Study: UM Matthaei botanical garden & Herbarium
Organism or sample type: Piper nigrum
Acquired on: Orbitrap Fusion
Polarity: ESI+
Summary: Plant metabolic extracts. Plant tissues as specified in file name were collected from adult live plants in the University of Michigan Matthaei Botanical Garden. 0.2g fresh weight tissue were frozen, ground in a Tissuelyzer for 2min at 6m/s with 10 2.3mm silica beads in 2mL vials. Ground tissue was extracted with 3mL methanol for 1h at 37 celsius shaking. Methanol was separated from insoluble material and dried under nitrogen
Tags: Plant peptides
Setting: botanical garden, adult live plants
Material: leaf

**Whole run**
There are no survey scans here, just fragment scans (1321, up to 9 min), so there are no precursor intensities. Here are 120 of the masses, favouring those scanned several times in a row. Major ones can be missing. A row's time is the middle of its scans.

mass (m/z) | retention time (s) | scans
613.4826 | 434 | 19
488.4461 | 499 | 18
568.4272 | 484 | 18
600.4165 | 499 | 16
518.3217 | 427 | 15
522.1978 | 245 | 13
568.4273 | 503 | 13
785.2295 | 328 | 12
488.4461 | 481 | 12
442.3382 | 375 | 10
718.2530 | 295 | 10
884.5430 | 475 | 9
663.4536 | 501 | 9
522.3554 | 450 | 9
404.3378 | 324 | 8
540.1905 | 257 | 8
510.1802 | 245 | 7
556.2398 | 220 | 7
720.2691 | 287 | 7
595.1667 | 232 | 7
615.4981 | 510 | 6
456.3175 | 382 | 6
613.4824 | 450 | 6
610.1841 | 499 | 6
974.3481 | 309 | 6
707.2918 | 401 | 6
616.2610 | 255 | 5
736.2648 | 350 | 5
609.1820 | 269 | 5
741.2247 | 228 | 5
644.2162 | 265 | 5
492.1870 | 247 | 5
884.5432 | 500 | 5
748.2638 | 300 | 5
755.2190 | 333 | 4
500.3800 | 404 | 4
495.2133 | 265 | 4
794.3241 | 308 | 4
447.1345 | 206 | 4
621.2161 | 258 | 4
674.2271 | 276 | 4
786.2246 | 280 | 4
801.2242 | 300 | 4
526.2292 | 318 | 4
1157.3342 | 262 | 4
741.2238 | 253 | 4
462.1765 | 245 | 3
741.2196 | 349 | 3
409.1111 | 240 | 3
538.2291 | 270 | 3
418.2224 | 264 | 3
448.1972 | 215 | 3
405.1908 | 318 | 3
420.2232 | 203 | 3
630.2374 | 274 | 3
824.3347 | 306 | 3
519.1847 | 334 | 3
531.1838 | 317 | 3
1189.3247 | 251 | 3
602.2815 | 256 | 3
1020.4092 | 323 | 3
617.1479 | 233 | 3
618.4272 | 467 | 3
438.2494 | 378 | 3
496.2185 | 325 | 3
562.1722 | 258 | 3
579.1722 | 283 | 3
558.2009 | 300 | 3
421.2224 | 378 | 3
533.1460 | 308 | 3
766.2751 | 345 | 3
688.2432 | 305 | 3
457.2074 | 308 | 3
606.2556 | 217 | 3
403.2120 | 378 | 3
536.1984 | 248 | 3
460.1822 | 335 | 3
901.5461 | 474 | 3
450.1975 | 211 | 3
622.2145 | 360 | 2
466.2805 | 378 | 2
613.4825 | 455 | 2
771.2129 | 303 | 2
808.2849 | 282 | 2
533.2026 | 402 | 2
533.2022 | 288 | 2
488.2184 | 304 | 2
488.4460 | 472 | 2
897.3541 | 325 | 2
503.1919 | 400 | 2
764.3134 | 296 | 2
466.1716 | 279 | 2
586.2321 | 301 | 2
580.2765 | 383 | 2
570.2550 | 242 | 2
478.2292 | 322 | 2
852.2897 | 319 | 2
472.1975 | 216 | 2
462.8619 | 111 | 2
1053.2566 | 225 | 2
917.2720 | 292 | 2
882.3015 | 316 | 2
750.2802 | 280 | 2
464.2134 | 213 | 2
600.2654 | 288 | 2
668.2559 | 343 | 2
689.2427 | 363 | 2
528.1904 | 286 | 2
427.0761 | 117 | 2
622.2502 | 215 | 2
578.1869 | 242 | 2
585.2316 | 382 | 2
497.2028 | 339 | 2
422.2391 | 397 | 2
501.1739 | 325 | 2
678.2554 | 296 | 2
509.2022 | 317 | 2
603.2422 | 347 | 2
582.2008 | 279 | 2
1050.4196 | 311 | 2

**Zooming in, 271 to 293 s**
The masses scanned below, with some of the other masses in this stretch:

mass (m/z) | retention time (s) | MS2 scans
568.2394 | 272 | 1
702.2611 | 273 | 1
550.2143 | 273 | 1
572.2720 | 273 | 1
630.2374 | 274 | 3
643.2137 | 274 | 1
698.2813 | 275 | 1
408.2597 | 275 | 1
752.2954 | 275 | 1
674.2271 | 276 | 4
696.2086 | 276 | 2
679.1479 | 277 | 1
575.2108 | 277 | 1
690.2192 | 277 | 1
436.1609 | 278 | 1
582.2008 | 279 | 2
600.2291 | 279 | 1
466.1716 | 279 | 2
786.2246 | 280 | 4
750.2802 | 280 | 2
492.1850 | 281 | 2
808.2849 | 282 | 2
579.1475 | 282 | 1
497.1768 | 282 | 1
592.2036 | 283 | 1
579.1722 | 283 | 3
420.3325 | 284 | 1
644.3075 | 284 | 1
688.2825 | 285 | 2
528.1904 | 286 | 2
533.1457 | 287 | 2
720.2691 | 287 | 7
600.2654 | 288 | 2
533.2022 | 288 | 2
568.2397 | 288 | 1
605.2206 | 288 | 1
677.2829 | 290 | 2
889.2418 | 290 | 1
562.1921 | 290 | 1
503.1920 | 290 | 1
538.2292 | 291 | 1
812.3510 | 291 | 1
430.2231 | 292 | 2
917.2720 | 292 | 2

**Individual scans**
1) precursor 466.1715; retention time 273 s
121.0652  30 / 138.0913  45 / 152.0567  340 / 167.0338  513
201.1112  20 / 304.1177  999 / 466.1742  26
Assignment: Ion C22H28NO10+, likely [M+H]+ of C22H27NO10; structure open. (p = 0.98).
Peaks:
- m/z 466.1742 C22H28NO10+ (precursor)
- m/z 304.1177 C16H18NO5+
- m/z 167.0338 C8H7O4+
- m/z 138.0913 C8H12NO+
Chance of each structure for C22H27NO10 [M+H]+:
- COc1cc(C(=O)NCCc2ccc(O)cc2)cc(O)c1OC1OC(CO)C(O)C(O)C1O (in silico), p=6%
- COc1cc(C(=O)NCCc2ccc(O)cc2)cc(OC2OC(CO)C(O)C(O)C2O)c1O (in silico), p=6%
- none of these, p=88%

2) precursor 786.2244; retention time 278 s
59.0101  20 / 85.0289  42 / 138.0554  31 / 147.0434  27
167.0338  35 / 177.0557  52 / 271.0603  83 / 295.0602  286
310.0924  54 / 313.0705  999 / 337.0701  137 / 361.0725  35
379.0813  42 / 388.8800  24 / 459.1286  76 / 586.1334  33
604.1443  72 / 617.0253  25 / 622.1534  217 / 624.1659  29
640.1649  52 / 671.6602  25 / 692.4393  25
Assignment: Composition C37H40NO18+; not identified further. (p = 0.95). Class: Flavonoids.
Peaks:
- m/z 604.1443 C31H26NO12+
- m/z 459.1286 C23H23O10+
- m/z 379.0813 C21H15O7+
- m/z 337.0701 C19H13O6+
- m/z 313.0705 C17H13O6+
- m/z 310.0924 C14H16NO7+
- m/z 295.0602 C17H11O5+
- m/z 271.0603 C15H11O5+
- m/z 177.0557 C10H9O3+
- m/z 85.0289 C4H5O2+

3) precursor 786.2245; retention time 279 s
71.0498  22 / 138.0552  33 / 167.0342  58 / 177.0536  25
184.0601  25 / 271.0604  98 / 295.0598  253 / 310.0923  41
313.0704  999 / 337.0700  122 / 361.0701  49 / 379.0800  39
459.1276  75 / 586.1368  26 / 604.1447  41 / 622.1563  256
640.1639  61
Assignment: Ion C37H40NO18+, likely [M+H]+ of C37H39NO18; structure open. (p = 0.86). Class: Flavonoids.
Peaks:
- m/z 622.1563 C31H28NO13+
- m/z 604.1447 C31H26NO12+
- m/z 459.1276 C23H23O10+
- m/z 361.0701 C21H13O6+
- m/z 337.0700 C19H13O6+
- m/z 313.0704 C17H13O6+
- m/z 310.0923 C14H16NO7+
- m/z 295.0598 C17H11O5+
- m/z 271.0604 C15H11O5+
- m/z 167.0342 C8H7O4+

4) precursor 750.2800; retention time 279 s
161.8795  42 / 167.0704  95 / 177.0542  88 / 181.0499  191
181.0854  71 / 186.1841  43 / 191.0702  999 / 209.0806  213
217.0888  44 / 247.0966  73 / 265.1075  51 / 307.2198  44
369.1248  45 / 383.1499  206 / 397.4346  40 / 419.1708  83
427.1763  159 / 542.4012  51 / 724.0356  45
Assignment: Formula: undetermined. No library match.

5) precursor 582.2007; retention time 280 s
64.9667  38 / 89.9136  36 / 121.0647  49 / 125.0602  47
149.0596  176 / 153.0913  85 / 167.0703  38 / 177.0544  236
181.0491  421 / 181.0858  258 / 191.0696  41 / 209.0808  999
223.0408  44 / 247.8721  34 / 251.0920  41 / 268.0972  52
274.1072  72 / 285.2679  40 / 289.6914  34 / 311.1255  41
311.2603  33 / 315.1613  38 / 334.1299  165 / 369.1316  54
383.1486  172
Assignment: Formula candidates: C27H36NO11S+, score 0.14. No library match.

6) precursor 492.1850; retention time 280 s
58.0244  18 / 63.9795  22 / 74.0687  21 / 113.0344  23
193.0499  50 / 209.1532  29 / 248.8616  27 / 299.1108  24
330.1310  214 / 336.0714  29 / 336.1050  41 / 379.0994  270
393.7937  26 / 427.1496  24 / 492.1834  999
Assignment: Precursor loses C6H10O5 to 330.1310. Fragments with one fitting formula: 113.0344 C4H5N2O2+. Formula candidates: C22H31NNaO10+, score 0.41. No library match.

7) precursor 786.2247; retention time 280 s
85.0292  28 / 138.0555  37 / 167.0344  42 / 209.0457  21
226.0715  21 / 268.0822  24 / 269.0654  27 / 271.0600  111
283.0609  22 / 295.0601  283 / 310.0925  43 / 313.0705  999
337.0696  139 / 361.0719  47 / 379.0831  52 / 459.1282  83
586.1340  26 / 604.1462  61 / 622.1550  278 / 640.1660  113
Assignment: Ion C37H40NO18+, likely [M+H]+ of C37H39NO18; structure open. (p = 0.86). Class: Flavonoids.
Peaks:
- m/z 640.1660 C31H30NO14+
- m/z 622.1550 C31H28NO13+
- m/z 604.1462 C31H26NO12+
- m/z 459.1282 C23H23O10+
- m/z 379.0831 C21H15O7+
- m/z 361.0719 C21H13O6+
- m/z 337.0696 C19H13O6+
- m/z 313.0705 C17H13O6+
- m/z 310.0925 C14H16NO7+
- m/z 295.0601 C17H11O5+
- m/z 271.0600 C15H11O5+
- m/z 167.0344 C8H7O4+

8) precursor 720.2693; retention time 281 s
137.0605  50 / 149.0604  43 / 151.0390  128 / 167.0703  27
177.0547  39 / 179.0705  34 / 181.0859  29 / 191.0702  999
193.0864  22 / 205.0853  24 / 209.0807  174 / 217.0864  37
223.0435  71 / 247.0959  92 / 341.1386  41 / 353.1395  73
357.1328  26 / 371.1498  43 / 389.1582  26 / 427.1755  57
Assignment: Composition C29H47NNaO18+; not identified further. This ion alone may not settle the call. (p = 0.93).
Peaks:
- m/z 371.1498 C21H23O6+
- m/z 353.1395 C21H21O5+
- m/z 341.1386 C20H21O5+
- m/z 247.0959 C14H15O4+
- m/z 223.0435 C5H12NaO8+
- m/z 209.0807 C11H13O4+
- m/z 191.0702 C11H11O3+
- m/z 151.0390 C8H7O3+
- m/z 149.0604 C9H9O2+
- m/z 137.0605 C8H9O2+

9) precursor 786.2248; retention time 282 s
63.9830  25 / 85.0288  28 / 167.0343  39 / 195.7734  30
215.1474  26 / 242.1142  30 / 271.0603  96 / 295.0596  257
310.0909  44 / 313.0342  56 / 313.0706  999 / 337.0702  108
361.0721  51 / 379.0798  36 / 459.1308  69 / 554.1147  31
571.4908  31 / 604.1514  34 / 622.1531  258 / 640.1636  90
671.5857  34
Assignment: Composition C37H40NO18+; not identified further. (p = 0.95). Class: Flavonoids.
Peaks:
- m/z 622.1531 C28H30O16+•
- m/z 459.1308 C23H23O10+
- m/z 361.0721 C21H13O6+
- m/z 337.0702 C19H13O6+
- m/z 313.0706 C17H13O6+
- m/z 313.0342 C16H9O7+
- m/z 295.0596 C17H11O5+
- m/z 271.0603 C15H11O5+

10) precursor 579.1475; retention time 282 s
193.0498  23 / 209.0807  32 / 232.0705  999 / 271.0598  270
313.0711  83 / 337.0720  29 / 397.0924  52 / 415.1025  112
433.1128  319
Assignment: Best ion formula, uncertain: C30H27O12+. A better scan would help confirm this. Some main peaks are unassigned, so the spectrum may be mixed.

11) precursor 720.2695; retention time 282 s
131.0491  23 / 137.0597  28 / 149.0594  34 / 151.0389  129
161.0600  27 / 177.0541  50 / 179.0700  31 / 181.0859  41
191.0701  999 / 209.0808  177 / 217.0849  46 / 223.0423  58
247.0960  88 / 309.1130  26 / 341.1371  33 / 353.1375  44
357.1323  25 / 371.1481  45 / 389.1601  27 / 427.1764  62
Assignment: Composition C29H47NNaO18+; not identified further. This ion alone may not settle the call. (p = 0.94).
Peaks:
- m/z 247.0960 C14H15O4+
- m/z 223.0423 C5H12NaO8+
- m/z 217.0849 C11H14NaO3+
- m/z 209.0808 C11H13O4+
- m/z 191.0701 C11H11O3+
- m/z 181.0859 C10H13O3+
- m/z 177.0541 C10H9O3+
- m/z 151.0389 C8H7O3+

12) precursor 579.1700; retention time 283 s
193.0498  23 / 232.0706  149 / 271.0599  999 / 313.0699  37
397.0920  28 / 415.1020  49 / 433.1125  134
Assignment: Ion C27H31O14+, likely [M+H]+ of C27H30O14; structure open. (p = 0.97).
Peaks:
- m/z 433.1125 C21H21O10+
- m/z 415.1020 C21H19O9+
- m/z 271.0599 C15H11O5+
Chance of each structure for C27H30O14 [M+H]+:
- Vitexin-2''-O-rhamnoside, CC1OC(OC2C(c3c(O)cc(O)c4c(=O)cc(-c5ccc(O)cc5)oc34)OC(CO)C(O)C2O)C(O)C(O)C1O, p=15%
- none of these, p=85%

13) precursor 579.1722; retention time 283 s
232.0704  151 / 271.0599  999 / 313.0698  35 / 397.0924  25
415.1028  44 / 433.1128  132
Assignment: Ion C27H31O14+, likely [M+H]+ of C27H30O14; structure open. (p = 0.97).
Peaks:
- m/z 433.1128 C21H21O10+
- m/z 415.1028 C21H19O9+
- m/z 271.0599 C15H11O5+
Chance of each structure for C27H30O14 [M+H]+:
- Vitexin-2''-O-rhamnoside, CC1OC(OC2C(c3c(O)cc(O)c4c(=O)cc(-c5ccc(O)cc5)oc34)OC(CO)C(O)C2O)C(O)C(O)C1O, p=15%
- none of these, p=85%

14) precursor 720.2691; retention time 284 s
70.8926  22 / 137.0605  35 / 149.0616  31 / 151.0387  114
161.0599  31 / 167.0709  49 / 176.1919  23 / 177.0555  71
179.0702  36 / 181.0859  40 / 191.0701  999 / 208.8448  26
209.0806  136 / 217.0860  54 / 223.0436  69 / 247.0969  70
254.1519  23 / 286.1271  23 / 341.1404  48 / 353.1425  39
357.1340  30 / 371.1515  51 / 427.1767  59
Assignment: Composition C29H47NNaO18+; not identified further. This ion alone may not settle the call. (p = 0.95).
Peaks:
- m/z 341.1404 C20H21O5+
- m/z 247.0969 C14H15O4+
- m/z 223.0436 C5H12NaO8+
- m/z 217.0860 C13H13O3+
- m/z 209.0806 C11H13O4+
- m/z 191.0701 C11H11O3+
- m/z 181.0859 C10H13O3+
- m/z 177.0555 C10H9O3+
- m/z 167.0709 C9H11O3+
- m/z 151.0387 C8H7O3+

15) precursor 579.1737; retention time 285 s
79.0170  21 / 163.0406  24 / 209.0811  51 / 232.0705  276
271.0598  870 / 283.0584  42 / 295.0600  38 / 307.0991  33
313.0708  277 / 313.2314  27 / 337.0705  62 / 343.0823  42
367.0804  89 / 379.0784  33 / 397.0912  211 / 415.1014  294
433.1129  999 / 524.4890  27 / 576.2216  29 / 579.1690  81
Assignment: Ion C27H31O14+, likely [M+H]+ of C27H30O14; structure open. (p = 0.98).
Peaks:
- m/z 579.1690 C27H31O14+ (precursor)
- m/z 433.1129 C21H21O10+
- m/z 415.1014 C21H19O9+
- m/z 397.0912 C21H17O8+
- m/z 367.0804 C20H15O7+
- m/z 343.0823 C18H15O7+
- m/z 337.0705 C19H13O6+
- m/z 313.0708 C17H13O6+
- m/z 271.0598 C15H11O5+
- m/z 209.0811 C11H13O4+
Chance of each structure for C27H30O14 [M+H]+:
- Vitexin-2''-O-rhamnoside, CC1OC(OC2C(c3c(O)cc(O)c4c(=O)cc(-c5ccc(O)cc5)oc34)OC(CO)C(O)C2O)C(O)C(O)C1O, p=15%
- none of these, p=85%

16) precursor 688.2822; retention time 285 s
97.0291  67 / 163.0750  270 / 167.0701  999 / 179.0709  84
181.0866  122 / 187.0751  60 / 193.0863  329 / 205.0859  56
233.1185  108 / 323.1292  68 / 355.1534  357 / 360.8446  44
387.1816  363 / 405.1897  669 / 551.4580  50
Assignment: Ion C31H46NO16+, likely [M+NH4]+ of C31H42O16; structure open. (p = 0.97). Class: Lignan glycosides.
Peaks:
- m/z 405.1897 C22H29O7+
- m/z 387.1816 C22H27O6+
- m/z 355.1534 C21H23O5+
- m/z 323.1292 C20H19O4+
- m/z 233.1185 C14H17O3+
- m/z 205.0859 C12H13O3+
- m/z 193.0863 C11H13O3+
- m/z 187.0751 C12H11O2+
- m/z 181.0866 C10H13O3+
- m/z 179.0709 C10H11O3+
- m/z 167.0701 C9H11O3+
- m/z 163.0750 C10H11O2+
- m/z 97.0291 C5H5O2+

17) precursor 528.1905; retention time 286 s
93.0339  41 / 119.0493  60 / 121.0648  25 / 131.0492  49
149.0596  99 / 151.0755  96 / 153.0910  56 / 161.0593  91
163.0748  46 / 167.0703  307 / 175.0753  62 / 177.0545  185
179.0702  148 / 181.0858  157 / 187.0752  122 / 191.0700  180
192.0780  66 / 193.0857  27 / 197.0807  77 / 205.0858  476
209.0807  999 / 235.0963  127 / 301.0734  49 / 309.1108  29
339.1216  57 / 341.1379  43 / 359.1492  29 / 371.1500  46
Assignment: Best ion formula, uncertain: C24H34NO10S+. (p = 0.74).
Peaks:
- m/z 371.1500 C21H23O6+
- m/z 341.1379 C20H21O5+
- m/z 301.0734 C13H17O6S+
- m/z 235.0963 C13H15O4+
- m/z 209.0807 C11H13O4+
- m/z 205.0858 C12H13O3+
- m/z 197.0807 C10H13O4+
- m/z 191.0700 C11H11O3+
- m/z 187.0752 C12H11O2+
- m/z 181.0858 C10H13O3+
- m/z 179.0702 C10H11O3+
- m/z 177.0545 C10H9O3+
- m/z 175.0753 C11H11O2+
- m/z 167.0703 C9H11O3+
- m/z 163.0748 C10H11O2+
- m/z 161.0593 C10H9O2+
- m/z 153.0910 C9H13O2+
- m/z 151.0755 C9H11O2+
- m/z 149.0596 C9H9O2+
- m/z 131.0492 C9H7O+
- m/z 119.0493 C8H7O+
- m/z 93.0339 C6H5O+

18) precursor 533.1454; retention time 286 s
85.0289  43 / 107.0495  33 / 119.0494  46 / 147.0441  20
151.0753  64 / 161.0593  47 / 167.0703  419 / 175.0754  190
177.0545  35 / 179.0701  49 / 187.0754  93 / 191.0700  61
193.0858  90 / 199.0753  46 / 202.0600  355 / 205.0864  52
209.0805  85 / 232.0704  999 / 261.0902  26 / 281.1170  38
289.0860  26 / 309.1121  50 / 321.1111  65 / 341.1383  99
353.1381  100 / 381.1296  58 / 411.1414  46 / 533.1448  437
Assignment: Best ion formula, uncertain: C24H30NaO10S+. (p = 0.77).
Peaks:
- m/z 533.1448 C24H30NaO10S+ (precursor)
- m/z 411.1414 C21H24NaO7+
- m/z 381.1296 C20H22NaO6+
- m/z 321.1111 C18H18NaO4+
- m/z 232.0704 C11H13NaO4+•
- m/z 209.0805 C11H13O4+
- m/z 205.0864 C12H13O3+
- m/z 202.0600 C10H11NaO3+•
- m/z 199.0753 C13H11O2+
- m/z 193.0858 C11H13O3+
- m/z 191.0700 C11H11O3+
- m/z 187.0754 C12H11O2+
- m/z 179.0701 C10H11O3+
- m/z 175.0754 C11H11O2+
- m/z 167.0703 C9H11O3+
- m/z 161.0593 C10H9O2+
- m/z 151.0753 C9H11O2+
- m/z 119.0494 C8H7O+
- m/z 85.0289 C4H5O2+

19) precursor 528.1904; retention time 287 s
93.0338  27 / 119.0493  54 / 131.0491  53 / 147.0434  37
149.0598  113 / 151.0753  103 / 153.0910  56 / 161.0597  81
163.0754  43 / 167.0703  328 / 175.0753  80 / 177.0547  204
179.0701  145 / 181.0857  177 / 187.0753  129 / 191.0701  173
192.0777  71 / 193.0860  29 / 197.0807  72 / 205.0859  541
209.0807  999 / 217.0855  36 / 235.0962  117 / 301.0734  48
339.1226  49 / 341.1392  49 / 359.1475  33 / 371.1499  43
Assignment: Best ion formula, uncertain: C24H34NO10S+. (p = 0.74).
Peaks:
- m/z 371.1499 C21H23O6+
- m/z 341.1392 C20H21O5+
- m/z 301.0734 C13H17O6S+
- m/z 235.0962 C13H15O4+
- m/z 209.0807 C11H13O4+
- m/z 205.0859 C12H13O3+
- m/z 197.0807 C10H13O4+
- m/z 191.0701 C11H11O3+
- m/z 187.0753 C12H11O2+
- m/z 181.0857 C10H13O3+
- m/z 179.0701 C10H11O3+
- m/z 177.0547 C10H9O3+
- m/z 175.0753 C11H11O2+
- m/z 167.0703 C9H11O3+
- m/z 163.0754 C10H11O2+
- m/z 161.0597 C10H9O2+
- m/z 153.0910 C9H13O2+
- m/z 151.0753 C9H11O2+
- m/z 149.0598 C9H9O2+
- m/z 131.0491 C9H7O+
- m/z 119.0493 C8H7O+

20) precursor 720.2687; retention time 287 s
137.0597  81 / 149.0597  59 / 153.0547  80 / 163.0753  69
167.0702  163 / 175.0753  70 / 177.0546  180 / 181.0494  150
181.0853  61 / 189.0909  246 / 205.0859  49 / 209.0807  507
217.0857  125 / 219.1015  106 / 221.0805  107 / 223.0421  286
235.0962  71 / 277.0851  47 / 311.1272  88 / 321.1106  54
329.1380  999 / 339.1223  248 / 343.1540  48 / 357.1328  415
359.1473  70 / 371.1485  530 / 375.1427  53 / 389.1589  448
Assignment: Best ion formula, uncertain: C29H47NNaO18+. This ion alone may not settle the call. (p = 0.58).
Peaks:
- m/z 359.1473 C18H24NaO6+
- m/z 235.0962 C13H15O4+
- m/z 221.0805 C12H13O4+
- m/z 219.1015 C13H15O3+
- m/z 217.0857 C13H13O3+
- m/z 209.0807 C11H13O4+
- m/z 205.0859 C12H13O3+
- m/z 189.0909 C12H13O2+
- m/z 181.0853 C10H13O3+
- m/z 181.0494 C9H9O4+
- m/z 177.0546 C10H9O3+
- m/z 175.0753 C11H11O2+
- m/z 167.0702 C9H11O3+
- m/z 163.0753 C10H11O2+
- m/z 153.0547 C8H9O3+
- m/z 149.0597 C9H9O2+
- m/z 137.0597 C8H9O2+

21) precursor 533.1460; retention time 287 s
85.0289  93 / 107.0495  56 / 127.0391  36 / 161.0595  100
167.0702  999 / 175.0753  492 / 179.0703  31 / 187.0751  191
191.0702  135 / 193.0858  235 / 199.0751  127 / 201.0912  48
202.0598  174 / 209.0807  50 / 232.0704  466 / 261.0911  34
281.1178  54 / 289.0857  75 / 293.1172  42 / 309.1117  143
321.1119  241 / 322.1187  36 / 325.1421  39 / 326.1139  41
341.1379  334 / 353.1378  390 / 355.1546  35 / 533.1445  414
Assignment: Best ion formula, uncertain: C24H30NaO10S+. A better scan would help confirm this. (p = 0.76).
Peaks:
- m/z 533.1445 C24H30NaO10S+ (precursor)
- m/z 321.1119 C18H18NaO4+
- m/z 289.0857 C19H13O3+
- m/z 232.0704 C11H13NaO4+•
- m/z 209.0807 C11H13O4+
- m/z 202.0598 C10H11NaO3+•
- m/z 201.0912 C13H13O2+
- m/z 199.0751 C13H11O2+
- m/z 193.0858 C11H13O3+
- m/z 191.0702 C11H11O3+
- m/z 187.0751 C12H11O2+
- m/z 175.0753 C11H11O2+
- m/z 167.0702 C9H11O3+
- m/z 161.0595 C10H9O2+
- m/z 107.0495 C7H7O+
- m/z 85.0289 C4H5O2+

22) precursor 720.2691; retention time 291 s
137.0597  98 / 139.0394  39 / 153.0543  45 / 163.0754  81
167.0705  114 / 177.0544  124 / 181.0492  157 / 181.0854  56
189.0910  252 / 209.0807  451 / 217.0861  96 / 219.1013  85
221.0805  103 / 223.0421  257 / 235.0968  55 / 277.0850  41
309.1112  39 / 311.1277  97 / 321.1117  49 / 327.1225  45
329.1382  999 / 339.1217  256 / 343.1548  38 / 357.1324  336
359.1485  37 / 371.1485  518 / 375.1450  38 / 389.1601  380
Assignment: Formula candidates: C31H46NO18+, score 0.35. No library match.

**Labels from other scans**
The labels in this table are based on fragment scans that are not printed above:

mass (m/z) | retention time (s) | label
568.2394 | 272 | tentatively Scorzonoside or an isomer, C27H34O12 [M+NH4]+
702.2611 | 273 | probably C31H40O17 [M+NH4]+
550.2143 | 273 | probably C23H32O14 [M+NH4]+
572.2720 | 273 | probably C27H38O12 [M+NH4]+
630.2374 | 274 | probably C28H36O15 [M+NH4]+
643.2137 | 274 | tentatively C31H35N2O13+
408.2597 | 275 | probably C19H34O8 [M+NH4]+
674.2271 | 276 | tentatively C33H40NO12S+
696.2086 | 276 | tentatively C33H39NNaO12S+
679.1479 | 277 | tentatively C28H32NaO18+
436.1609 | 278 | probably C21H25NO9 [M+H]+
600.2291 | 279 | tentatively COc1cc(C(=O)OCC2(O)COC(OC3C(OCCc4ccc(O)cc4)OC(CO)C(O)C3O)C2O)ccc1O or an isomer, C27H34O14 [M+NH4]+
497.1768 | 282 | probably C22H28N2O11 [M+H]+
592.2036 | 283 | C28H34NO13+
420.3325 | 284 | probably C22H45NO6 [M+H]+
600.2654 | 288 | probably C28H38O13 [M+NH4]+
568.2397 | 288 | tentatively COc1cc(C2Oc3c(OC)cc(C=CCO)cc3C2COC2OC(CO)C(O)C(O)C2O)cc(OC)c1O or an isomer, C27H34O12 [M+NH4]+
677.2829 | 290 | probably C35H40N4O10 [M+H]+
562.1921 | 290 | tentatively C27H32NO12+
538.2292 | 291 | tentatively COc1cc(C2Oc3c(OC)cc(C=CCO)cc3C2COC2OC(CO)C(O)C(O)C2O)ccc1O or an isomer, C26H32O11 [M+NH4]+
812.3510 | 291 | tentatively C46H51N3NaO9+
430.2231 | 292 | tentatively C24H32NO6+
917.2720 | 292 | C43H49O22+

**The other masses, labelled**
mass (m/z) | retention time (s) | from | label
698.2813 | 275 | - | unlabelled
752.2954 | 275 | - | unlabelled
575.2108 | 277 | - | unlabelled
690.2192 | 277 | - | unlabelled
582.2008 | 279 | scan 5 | unlabelled
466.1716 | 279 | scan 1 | probably C22H27NO10 [M+H]+
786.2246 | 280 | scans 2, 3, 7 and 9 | probably C37H39NO18 [M+H]+
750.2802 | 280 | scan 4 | unlabelled
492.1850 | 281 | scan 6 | unlabelled
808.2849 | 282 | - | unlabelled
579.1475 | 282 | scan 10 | tentatively C30H27O12+ (the spectrum may be mixed)
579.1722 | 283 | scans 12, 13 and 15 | probably C27H30O14 [M+H]+
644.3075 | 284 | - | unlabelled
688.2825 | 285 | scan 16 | probably C31H42O16 [M+NH4]+
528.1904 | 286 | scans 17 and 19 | tentatively C24H34NO10S+
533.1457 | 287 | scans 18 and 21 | tentatively C24H30NaO10S+
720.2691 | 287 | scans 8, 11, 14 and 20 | probably C29H47NNaO18+
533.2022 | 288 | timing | probably [M+H-H2O]+ of the molecule that gives 568.2397 (C27H34O12)
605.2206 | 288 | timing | probably [M+Na]+ of the molecule that gives 600.2654 (C28H38O13)
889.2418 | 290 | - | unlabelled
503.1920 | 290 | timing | probably [M+H-H2O]+ of the molecule that gives 538.2292 (C26H32O11)

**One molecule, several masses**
- At 288 s, 2 masses probably come from one molecule, C28H38O13: 600.2654 [M+NH4]+ and 605.2206 [M+Na]+.
- At 288 s, 2 masses probably come from one molecule, tentatively COc1cc(C2Oc3c(OC)cc(C=CCO)cc3C2COC2OC(CO)C(O)C(O)C2O)cc(OC)c1O or an isomer (C27H34O12): 568.2397 [M+NH4]+ and 533.2022 [M+H-H2O]+.
- At 291 s, 2 masses probably come from one molecule, tentatively COc1cc(C2Oc3c(OC)cc(C=CCO)cc3C2COC2OC(CO)C(O)C(O)C2O)ccc1O or an isomer (C26H32O11): 538.2292 [M+NH4]+ and 503.1920 [M+H-H2O]+.